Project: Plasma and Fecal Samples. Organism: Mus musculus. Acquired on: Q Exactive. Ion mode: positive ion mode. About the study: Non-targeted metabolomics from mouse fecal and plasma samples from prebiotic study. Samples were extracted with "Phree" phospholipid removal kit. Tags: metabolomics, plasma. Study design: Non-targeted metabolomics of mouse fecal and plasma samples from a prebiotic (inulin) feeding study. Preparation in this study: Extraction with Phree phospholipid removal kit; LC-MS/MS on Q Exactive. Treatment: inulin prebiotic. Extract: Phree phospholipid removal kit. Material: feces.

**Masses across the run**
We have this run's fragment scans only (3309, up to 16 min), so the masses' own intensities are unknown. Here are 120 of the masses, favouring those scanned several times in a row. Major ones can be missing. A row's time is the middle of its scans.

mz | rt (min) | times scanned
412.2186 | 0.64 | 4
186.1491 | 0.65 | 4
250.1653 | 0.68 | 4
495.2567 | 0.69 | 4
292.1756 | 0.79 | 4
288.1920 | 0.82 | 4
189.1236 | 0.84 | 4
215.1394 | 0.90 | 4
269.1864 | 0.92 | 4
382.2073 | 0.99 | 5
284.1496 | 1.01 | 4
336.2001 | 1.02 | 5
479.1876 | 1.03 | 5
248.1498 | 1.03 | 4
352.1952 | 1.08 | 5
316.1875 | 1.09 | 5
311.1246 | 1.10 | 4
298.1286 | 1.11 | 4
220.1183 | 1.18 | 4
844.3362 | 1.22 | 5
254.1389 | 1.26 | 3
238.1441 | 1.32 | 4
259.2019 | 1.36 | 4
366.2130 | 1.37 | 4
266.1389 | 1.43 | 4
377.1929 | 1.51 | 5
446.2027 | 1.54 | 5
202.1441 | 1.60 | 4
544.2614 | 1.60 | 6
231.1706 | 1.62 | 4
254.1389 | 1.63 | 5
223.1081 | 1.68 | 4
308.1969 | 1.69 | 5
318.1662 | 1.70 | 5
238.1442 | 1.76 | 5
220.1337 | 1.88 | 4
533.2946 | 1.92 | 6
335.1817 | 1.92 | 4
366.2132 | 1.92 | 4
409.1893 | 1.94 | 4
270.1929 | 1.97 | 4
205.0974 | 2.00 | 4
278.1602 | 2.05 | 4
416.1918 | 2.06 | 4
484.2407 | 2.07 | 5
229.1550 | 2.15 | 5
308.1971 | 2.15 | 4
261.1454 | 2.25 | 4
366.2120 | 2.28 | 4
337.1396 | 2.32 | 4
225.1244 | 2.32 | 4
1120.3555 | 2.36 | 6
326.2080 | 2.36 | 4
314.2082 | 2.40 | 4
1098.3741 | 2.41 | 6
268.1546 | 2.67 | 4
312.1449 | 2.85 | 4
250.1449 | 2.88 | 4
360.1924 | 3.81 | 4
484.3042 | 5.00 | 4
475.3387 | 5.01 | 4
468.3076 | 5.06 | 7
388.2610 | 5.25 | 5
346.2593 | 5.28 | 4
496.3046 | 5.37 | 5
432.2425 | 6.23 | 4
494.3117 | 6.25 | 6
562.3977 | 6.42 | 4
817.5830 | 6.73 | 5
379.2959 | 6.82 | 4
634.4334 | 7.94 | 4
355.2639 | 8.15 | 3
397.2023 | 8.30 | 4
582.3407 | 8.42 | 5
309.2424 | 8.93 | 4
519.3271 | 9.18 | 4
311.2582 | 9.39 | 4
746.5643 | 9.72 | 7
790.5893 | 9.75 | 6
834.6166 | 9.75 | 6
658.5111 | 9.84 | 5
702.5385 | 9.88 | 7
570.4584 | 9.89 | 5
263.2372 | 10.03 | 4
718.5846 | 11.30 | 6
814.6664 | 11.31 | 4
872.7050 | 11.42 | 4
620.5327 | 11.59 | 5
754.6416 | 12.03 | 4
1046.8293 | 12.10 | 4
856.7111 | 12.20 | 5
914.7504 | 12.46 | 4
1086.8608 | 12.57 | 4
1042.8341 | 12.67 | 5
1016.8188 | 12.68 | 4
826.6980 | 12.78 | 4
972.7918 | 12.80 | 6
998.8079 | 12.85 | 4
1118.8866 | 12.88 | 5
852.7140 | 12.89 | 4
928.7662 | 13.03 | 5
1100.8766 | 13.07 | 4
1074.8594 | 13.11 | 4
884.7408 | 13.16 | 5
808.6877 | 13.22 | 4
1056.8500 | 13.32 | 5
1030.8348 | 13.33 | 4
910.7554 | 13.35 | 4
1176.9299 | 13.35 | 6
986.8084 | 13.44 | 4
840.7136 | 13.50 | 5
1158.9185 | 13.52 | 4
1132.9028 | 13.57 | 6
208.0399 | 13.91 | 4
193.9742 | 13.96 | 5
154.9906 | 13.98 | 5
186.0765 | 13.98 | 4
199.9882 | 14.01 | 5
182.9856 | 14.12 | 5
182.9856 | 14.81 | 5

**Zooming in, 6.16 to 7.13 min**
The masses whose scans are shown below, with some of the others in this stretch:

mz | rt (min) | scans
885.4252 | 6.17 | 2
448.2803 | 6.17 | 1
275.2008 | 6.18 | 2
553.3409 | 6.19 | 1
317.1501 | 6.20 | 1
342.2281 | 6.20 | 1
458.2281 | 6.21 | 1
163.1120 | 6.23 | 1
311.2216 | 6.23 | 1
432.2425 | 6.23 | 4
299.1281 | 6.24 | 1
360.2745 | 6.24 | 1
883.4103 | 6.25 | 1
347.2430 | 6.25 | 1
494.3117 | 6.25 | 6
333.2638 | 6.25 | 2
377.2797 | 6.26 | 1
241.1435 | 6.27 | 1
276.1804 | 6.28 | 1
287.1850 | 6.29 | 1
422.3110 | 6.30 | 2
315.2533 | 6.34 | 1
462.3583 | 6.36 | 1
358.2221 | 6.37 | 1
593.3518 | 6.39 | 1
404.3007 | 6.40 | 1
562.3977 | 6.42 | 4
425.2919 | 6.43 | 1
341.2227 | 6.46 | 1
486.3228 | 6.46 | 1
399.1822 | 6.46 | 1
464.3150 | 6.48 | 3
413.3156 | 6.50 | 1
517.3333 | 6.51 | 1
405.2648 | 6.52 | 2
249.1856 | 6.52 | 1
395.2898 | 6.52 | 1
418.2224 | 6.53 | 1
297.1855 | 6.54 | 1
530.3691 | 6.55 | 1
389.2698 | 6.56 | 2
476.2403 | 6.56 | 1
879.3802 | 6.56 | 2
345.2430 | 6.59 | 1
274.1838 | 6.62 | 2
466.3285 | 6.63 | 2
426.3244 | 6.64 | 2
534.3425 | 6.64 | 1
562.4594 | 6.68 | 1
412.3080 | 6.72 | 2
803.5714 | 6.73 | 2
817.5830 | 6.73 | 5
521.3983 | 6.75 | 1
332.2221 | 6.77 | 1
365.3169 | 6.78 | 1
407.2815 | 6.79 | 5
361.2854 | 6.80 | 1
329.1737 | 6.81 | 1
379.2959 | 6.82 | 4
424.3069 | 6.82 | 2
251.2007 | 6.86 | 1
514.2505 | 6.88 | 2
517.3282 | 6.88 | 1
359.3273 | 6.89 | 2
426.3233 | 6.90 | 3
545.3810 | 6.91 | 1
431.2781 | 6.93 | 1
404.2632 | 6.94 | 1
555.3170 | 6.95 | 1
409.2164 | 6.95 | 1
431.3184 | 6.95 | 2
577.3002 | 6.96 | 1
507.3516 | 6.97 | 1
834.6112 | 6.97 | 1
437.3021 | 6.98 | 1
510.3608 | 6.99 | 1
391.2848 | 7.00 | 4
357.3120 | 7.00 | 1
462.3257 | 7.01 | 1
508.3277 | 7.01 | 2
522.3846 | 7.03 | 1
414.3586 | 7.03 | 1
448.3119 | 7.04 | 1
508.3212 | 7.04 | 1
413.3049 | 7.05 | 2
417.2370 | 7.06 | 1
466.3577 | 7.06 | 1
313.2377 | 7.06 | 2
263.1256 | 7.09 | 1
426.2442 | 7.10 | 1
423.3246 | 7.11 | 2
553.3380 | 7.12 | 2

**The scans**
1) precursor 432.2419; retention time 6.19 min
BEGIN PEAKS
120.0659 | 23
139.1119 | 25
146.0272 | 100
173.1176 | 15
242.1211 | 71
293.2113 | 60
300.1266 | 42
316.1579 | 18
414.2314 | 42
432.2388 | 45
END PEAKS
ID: C21H38NO6S+; most likely C21H37NO6S as [M+H]+. No structure assigned. Confidence 0.90.

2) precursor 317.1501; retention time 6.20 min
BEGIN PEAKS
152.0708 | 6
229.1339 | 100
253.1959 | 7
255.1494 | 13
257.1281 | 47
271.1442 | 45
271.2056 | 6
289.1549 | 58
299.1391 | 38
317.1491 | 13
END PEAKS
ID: Composition C17H21N2O4+; not identified further. Confidence 0.99.

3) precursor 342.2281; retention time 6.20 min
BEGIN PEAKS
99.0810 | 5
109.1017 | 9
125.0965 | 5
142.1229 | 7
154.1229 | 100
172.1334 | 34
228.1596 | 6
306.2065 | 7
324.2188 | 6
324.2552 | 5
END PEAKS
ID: Assigned ions: 172.1334 C9H18NO2+, 154.1229 C9H16NO+, 142.1229 C8H16NO+, 109.1017 C8H13+. C18H32NO5+; most likely C18H31NO5 as [M+H]+. No structure assigned. Confidence 0.94.
Ranked candidates for C18H31NO5 [M+H]+:
  O=C(O)CCCCCCCC(=O)NCC1(CC(=O)O)CCCCC1 (in silico): 12%
  none of these: 88%

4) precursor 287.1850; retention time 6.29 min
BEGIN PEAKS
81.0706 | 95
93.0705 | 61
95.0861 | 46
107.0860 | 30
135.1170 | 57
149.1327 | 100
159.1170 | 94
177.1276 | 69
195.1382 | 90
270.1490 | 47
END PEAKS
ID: Composition C15H27O5+; not identified further. Confidence 0.97.

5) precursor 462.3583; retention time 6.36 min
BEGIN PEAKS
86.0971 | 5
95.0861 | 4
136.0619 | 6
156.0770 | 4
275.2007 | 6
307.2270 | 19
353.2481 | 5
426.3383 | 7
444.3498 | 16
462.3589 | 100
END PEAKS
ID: Composition C28H48NO4+; not identified further. Confidence 0.98.

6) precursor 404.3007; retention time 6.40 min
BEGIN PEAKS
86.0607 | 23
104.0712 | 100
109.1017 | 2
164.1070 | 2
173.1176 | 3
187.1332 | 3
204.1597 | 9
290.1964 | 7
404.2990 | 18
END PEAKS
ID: Composition C21H42NO6+; not identified further. This ion alone may not settle the call. Confidence 0.92.

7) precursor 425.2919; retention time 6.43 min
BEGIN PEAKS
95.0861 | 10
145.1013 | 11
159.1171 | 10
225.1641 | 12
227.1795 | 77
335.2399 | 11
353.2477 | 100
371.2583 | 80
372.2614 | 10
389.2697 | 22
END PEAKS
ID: C24H41O6+; most likely C24H40O6 as [M+H]+. No structure assigned. Confidence 0.96. Class: Steroids and steroid derivatives.
Ranked candidates for C24H40O6 [M+H]+:
  CC(CCC(=O)O)C1CCC2C3C(O)C(O)C4CC(O)CCC4(C)C3CC(O)C12C: 17%
  CC(CCC(=O)O)C1(O)CCC2C3C(O)CC4CC(O)CCC4(C)C3CC(O)C21C: 12%
  CC(CCC(=O)O)C1C(O)CC2C3C(O)CC4CC(O)CCC4(C)C3CC(O)C21C: 8%
  1beta-Hydroxycholic acid, CC(CCC(=O)O)C1CCC2C3C(O)CC4CC(O)CC(O)C4(C)C3CC(O)C12C: 8%
  none of these: 55%

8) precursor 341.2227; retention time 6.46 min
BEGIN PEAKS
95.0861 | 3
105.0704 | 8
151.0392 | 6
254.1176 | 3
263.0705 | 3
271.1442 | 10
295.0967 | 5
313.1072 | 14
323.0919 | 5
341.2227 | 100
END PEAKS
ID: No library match. No formula scored well. Low-mass fragments fit 105.0704 C8H9+, 95.0861 C7H11+.

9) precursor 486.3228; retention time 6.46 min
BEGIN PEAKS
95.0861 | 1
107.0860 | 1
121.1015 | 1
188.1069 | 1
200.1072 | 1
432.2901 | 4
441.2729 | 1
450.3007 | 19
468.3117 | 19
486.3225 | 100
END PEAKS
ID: Assigned ions: 468.3117 C29H42NO4+, 450.3007 C29H40NO3+, 432.2901 C29H38NO2+, 200.1072 C13H14NO+, 188.1069 C12H14NO+. Composition C29H44NO5+; not identified further. Confidence 0.97.

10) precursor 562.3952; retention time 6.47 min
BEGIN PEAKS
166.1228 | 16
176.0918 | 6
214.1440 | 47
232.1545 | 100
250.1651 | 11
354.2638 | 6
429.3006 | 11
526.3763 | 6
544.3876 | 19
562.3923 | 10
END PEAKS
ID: C29H56NO9+; most likely C29H55NO9 as [M+H]+. No structure assigned. Confidence 0.83.

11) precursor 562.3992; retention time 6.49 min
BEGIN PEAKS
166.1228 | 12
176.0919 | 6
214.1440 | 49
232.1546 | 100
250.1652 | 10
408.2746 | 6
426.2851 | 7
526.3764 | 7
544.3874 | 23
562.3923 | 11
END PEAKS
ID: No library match. No formula scored well.

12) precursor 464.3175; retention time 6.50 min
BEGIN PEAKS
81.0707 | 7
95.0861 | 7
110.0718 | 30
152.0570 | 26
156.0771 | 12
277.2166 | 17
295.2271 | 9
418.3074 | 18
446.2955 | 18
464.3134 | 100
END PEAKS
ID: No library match. No formula scored well. Low-mass fragments fit 156.0771 C6H10N3O2+, 95.0861 C7H11+, 81.0707 C6H9+.

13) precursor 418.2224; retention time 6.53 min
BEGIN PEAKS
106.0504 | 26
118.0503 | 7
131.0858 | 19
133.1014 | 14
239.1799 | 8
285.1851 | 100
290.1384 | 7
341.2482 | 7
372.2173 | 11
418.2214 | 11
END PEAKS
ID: Tentative composition C23H32NO6+. Confidence 0.80.

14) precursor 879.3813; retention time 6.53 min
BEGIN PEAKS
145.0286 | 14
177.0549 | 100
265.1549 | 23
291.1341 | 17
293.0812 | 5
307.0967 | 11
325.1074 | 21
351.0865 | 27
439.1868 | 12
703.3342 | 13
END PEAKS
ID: Fragment formulas: 351.0865 C20H15O6+, 325.1074 C19H17O5+, 291.1341 C15H19N2O4+, 265.1549 C14H21N2O3+, 177.0549 C10H9O3+, 145.0286 C9H5O2+. C48H55N4O12+; most likely C48H54N4O12 as [M+H]+. No structure assigned. Confidence 0.88.

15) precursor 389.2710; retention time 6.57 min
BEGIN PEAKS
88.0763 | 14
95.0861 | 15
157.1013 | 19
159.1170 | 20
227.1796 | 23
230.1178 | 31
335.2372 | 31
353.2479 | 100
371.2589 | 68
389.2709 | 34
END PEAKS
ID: C24H37O4+; most likely C24H40O6 as [M+H-2H2O]+. No structure assigned. Confidence 0.81. Class: Steroids and steroid derivatives.
Ranked candidates:
  3beta,7alpha,12alpha-Trihydroxychol-5-en-24-oic Acid, CC(CCC(=O)O)C1CCC2C3C(O)C=C4CC(O)CCC4(C)C3CC(O)C12C as [M+H-H2O]+: 11%
  CC(CCC(=O)O)C1CCC2C3C(O)C(O)C4CC(O)CCC4(C)C3CC(O)C12C as [M+H-2H2O]+: 5%
  CC(CCC(=O)O)C1CCC2C3C(=O)C(O)C4CC(O)CCC4(C)C3CCC12C as [M+H-H2O]+: 4%
  none of these: 80%

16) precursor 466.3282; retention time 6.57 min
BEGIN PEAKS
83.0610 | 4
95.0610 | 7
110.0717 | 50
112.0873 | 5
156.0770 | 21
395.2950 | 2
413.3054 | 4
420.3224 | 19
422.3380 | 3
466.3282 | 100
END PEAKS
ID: Fragment formulas: 420.3224 C24H42N3O3+, 156.0770 C6H10N3O2+, 110.0717 C5H8N3+. Composition C25H44N3O5+; not identified further. Confidence 0.99.

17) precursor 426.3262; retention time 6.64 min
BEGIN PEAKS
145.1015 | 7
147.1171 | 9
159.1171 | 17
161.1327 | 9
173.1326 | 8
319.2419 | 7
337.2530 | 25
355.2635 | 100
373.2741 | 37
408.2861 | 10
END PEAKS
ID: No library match. No formula scored well. Low-mass fragments fit 173.1326 C13H17+, 161.1327 C12H17+, 159.1171 C12H15+, 147.1171 C11H15+, 145.1015 C11H13+.

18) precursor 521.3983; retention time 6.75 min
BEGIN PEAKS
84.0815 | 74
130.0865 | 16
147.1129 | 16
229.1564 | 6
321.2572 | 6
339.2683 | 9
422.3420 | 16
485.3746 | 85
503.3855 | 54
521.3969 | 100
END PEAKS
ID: Assigned ions: 503.3855 C30H51N2O4+, 485.3746 C30H49N2O3+, 84.0815 C5H10N+. C30H53N2O5+; most likely C30H52N2O5 as [M+H]+. No structure assigned. Confidence 0.95. Class: Steroids and steroid derivatives.

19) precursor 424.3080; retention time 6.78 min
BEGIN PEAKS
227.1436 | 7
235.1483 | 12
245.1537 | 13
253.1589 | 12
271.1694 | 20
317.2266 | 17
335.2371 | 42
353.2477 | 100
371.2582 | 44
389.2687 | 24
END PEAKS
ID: Tentatively 7-Ketodeoxycholic acid, CC(CCC(=O)O)C1CCC2C3C(=O)CC4CC(O)CCC4(C)C3CC(O)C12C (C24H38O5, [M+NH4]+). Confidence 0.66. Class: Steroids and steroid derivatives.
Ranked candidates for C24H38O5 [M+NH4]+:
  7-Ketodeoxycholic acid, CC(CCC(=O)O)C1CCC2C3C(=O)CC4CC(O)CCC4(C)C3CC(O)C12C: 66%
  none of these: 34%

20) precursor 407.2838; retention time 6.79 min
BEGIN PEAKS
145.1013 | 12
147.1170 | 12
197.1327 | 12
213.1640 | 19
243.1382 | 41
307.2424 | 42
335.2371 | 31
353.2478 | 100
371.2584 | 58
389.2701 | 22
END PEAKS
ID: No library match. No formula scored well. Low-mass fragments fit 147.1170 C11H15+, 145.1013 C11H13+.

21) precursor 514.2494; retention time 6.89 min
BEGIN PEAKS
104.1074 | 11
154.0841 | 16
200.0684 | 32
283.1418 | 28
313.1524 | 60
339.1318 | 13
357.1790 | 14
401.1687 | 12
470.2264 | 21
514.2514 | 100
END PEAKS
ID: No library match. No formula scored well. Low-mass fragments fit 104.1074 C5H14NO+.

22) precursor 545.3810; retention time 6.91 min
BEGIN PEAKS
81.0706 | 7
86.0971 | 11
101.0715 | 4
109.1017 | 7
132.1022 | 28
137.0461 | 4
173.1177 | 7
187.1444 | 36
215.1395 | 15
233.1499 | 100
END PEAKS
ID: Fragments: 233.1499 C10H21N2O4+, 187.1444 C9H19N2O2+, 132.1022 C6H14NO2+. C28H53N2O8+; most likely C28H52N2O8 as [M+H]+. No structure assigned. Confidence 0.83. Class: Carboxylic acids and derivatives.

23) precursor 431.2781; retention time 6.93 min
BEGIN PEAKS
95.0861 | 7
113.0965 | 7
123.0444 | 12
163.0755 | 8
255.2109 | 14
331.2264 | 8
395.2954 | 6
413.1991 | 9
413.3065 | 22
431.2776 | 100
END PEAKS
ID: Tentative composition C24H40NaO5+. This scan alone may not settle the call. Confidence 0.71.

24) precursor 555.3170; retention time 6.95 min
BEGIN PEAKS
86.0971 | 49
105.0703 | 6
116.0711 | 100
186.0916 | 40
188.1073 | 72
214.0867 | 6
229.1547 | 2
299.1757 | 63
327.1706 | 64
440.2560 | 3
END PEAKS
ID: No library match. No formula scored well. Low-mass fragments fit 116.0711 C5H10NO2+, 105.0703 C8H9+, 86.0971 C5H12N+.

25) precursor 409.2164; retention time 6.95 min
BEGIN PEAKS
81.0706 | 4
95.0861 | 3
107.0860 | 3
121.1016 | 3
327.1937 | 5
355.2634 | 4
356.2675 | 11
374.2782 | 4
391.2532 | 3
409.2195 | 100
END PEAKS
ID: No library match. No formula scored well. Low-mass fragments fit 121.1016 C9H13+, 107.0860 C8H11+, 95.0861 C7H11+, 81.0706 C6H9+.

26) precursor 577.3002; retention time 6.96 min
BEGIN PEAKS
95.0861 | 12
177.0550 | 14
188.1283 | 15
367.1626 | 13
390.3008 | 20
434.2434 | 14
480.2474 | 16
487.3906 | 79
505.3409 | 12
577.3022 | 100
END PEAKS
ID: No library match. No formula scored well. Low-mass fragments fit 95.0861 C7H11+.

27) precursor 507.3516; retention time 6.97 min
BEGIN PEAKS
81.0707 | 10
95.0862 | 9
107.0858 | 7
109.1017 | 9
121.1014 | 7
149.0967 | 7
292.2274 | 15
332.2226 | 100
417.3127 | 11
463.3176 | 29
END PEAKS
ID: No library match. No formula scored well. Low-mass fragments fit 149.0967 C10H13O+, 121.1014 C9H13+, 109.1017 C8H13+, 95.0862 C7H11+, 81.0707 C6H9+.

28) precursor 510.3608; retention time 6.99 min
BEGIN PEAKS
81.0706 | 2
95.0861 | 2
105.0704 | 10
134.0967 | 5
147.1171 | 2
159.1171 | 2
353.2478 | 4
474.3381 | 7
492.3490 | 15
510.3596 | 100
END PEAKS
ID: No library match. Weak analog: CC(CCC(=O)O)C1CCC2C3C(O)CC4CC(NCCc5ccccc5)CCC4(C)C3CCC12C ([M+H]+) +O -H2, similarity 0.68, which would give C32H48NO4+. No formula scored well. Low-mass fragments fit 159.1171 C12H15+, 147.1171 C11H15+, 134.0967 C9H12N+, 105.0704 C8H9+, 95.0861 C7H11+.

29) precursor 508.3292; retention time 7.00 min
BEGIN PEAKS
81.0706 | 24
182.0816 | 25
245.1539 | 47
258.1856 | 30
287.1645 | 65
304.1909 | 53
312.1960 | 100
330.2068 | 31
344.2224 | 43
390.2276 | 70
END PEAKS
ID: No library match. No formula scored well. Low-mass fragments fit 81.0706 C6H9+.

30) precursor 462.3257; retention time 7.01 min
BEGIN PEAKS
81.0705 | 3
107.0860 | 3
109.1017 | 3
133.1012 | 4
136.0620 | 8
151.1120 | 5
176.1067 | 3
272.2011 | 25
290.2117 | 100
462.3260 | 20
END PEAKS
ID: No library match. No formula scored well. Low-mass fragments fit 151.1120 C10H15O+, 136.0620 C5H6N5+.

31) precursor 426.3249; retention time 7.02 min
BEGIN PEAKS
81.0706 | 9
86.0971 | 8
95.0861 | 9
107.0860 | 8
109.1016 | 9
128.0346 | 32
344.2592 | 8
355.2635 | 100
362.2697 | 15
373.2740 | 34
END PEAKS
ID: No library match. No formula scored well. Low-mass fragments fit 128.0346 C5H6NO3+, 109.1016 C8H13+, 107.0860 C8H11+, 95.0861 C7H11+, 81.0706 C6H9+.

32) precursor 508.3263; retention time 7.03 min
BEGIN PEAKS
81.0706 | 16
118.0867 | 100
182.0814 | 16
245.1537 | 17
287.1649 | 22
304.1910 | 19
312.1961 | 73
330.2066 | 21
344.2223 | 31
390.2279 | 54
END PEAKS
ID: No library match. No formula scored well. Low-mass fragments fit 118.0867 C5H12NO2+, 81.0706 C6H9+.

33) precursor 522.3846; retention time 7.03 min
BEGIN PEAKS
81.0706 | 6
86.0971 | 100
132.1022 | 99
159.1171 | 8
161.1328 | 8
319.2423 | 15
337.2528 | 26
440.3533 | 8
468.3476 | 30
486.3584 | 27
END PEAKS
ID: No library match. No formula scored well. Low-mass fragments fit 161.1328 C12H17+, 159.1171 C12H15+, 132.1022 C6H14NO2+, 86.0971 C5H12N+, 81.0706 C6H9+.

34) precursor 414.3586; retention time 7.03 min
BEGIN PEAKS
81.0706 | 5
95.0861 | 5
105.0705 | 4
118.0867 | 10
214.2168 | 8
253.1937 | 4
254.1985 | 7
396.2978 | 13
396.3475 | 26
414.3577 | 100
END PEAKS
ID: Tentative composition C24H48NO4+. Confidence 0.89.

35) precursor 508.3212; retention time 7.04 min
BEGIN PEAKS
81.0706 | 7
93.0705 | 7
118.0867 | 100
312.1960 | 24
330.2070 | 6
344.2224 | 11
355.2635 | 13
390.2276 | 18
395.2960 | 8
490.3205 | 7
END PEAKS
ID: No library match. Candidate ion formulas, none certain: C27H46N3O4S+, score 0.29. Low-mass fragments fit 118.0867 C5H12NO2+, 93.0705 C7H9+, 81.0706 C6H9+.

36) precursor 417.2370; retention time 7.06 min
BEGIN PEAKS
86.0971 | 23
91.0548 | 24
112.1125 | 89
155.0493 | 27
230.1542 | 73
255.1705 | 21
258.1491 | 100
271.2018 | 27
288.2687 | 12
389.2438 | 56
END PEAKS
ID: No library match. Candidate ion formulas, none certain: C23H33N2O5+, score 0.31. Mass differences fit CO to 389.2438. Low-mass fragments fit 112.1125 C7H14N+, 91.0548 C7H7+, 86.0971 C5H12N+.

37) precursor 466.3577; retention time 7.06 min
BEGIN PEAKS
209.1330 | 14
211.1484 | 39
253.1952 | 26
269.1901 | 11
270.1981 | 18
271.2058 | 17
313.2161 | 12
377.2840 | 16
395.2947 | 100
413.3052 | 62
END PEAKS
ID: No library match. No formula scored well.

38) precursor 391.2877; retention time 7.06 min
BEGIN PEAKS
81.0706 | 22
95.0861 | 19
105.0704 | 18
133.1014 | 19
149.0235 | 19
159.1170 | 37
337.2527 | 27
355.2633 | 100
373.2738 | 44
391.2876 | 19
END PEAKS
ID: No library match. No formula scored well. Low-mass fragments fit 159.1170 C12H15+, 133.1014 C10H13+, 105.0704 C8H9+, 95.0861 C7H11+, 81.0706 C6H9+.

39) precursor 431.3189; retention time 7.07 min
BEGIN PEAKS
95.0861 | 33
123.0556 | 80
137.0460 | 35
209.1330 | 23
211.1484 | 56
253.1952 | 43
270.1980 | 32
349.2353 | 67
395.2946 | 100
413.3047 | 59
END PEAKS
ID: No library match. No formula scored well. Low-mass fragments fit 137.0460 C5H5N4O+, 123.0556 C6H7N2O+, 95.0861 C7H11+.

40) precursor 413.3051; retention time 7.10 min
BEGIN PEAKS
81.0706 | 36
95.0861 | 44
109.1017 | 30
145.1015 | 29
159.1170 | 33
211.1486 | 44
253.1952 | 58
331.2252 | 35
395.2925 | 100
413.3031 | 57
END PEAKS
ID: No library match. No formula scored well. Low-mass fragments fit 159.1170 C12H15+, 145.1015 C11H13+, 109.1017 C8H13+, 95.0861 C7H11+, 81.0706 C6H9+.

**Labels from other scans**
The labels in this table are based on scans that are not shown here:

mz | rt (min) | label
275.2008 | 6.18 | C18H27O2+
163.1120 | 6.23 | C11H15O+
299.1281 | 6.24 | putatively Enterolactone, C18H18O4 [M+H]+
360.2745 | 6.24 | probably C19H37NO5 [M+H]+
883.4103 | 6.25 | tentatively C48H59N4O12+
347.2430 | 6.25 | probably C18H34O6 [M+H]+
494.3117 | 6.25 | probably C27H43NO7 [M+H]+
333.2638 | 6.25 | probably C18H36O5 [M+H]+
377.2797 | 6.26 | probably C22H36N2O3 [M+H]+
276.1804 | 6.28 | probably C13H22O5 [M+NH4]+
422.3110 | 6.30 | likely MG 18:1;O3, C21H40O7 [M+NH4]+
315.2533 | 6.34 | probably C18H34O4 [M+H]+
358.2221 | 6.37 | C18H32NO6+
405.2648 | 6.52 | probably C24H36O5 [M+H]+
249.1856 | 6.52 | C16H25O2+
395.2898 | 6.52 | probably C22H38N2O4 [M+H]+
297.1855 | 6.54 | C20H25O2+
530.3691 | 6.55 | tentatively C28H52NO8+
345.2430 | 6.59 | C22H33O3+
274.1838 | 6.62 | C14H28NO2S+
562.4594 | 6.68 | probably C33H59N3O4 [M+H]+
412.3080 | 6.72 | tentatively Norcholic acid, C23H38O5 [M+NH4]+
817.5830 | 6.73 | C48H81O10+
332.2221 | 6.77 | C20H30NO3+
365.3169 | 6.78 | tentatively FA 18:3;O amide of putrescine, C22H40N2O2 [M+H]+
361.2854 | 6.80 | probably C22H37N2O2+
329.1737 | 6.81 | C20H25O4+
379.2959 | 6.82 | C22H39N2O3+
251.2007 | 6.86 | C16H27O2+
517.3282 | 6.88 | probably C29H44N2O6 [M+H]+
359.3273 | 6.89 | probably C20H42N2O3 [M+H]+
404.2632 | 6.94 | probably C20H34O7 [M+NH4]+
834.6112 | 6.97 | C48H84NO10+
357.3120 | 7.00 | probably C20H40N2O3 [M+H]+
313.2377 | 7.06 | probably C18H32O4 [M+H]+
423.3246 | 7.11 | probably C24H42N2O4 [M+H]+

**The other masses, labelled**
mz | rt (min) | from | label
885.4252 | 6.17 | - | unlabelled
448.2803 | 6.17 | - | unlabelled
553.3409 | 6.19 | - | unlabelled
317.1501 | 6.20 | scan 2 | C17H21N2O4+
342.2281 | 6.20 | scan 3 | probably C18H31NO5 [M+H]+
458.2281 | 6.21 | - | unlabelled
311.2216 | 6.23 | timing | probably [M+H-2H2O]+ of the molecule that gives 347.2430 (C18H34O6)
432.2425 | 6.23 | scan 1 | probably C21H37NO6S [M+H]+
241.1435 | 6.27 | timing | probably [M+H-H2O]+ of the molecule that gives 276.1804 (C13H22O5)
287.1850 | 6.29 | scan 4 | C15H27O5+
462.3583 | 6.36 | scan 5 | C28H48NO4+
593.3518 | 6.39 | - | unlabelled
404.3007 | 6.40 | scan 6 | probably C21H42NO6+
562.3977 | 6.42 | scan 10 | probably C29H55NO9 [M+H]+
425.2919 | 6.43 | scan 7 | probably C24H40O6 [M+H]+
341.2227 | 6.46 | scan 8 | unlabelled
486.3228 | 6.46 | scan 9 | C29H44NO5+
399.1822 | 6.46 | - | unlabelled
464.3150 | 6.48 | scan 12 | unlabelled
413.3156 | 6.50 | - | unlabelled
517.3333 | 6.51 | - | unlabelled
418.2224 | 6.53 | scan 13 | tentatively C23H32NO6+
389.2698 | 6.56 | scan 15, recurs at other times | probably C24H40O6 [M+H-2H2O]+ (perhaps background, or a peak's tail)
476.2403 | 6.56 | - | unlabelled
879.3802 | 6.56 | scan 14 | probably C48H54N4O12 [M+H]+
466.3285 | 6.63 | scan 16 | C25H44N3O5+
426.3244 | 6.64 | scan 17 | unlabelled
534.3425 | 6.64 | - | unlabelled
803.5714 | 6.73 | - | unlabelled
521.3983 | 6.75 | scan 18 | probably C30H52N2O5 [M+H]+
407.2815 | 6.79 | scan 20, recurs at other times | unlabelled (perhaps background, or a peak's tail)
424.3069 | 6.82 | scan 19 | tentatively 7-Ketodeoxycholic acid, C24H38O5 [M+NH4]+
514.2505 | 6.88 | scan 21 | unlabelled
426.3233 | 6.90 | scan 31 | unlabelled
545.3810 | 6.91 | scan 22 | probably C28H52N2O8 [M+H]+
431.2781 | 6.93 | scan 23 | tentatively C24H40NaO5+
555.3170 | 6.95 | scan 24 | unlabelled
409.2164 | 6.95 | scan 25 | unlabelled
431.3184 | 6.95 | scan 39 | unlabelled
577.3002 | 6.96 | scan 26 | unlabelled
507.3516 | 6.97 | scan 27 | unlabelled
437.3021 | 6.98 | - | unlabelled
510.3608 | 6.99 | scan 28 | unlabelled
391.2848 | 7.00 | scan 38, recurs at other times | unlabelled (perhaps background, or a peak's tail)
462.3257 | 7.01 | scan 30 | unlabelled
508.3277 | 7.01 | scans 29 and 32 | unlabelled
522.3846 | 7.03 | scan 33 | unlabelled
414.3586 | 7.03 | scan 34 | tentatively C24H48NO4+
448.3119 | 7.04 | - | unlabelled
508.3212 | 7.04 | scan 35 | unlabelled
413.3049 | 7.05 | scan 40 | unlabelled
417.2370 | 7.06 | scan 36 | unlabelled
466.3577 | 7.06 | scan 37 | unlabelled
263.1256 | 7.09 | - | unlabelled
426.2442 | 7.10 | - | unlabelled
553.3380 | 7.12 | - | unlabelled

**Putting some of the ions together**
- At 6.25 min, 2 masses probably come from one molecule, C18H34O6: 347.2430 [M+H]+ and 311.2216 [M+H-2H2O]+.
- At 6.28 min, 2 masses probably come from one molecule, C13H22O5: 276.1804 [M+NH4]+ and 241.1435 [M+H-H2O]+.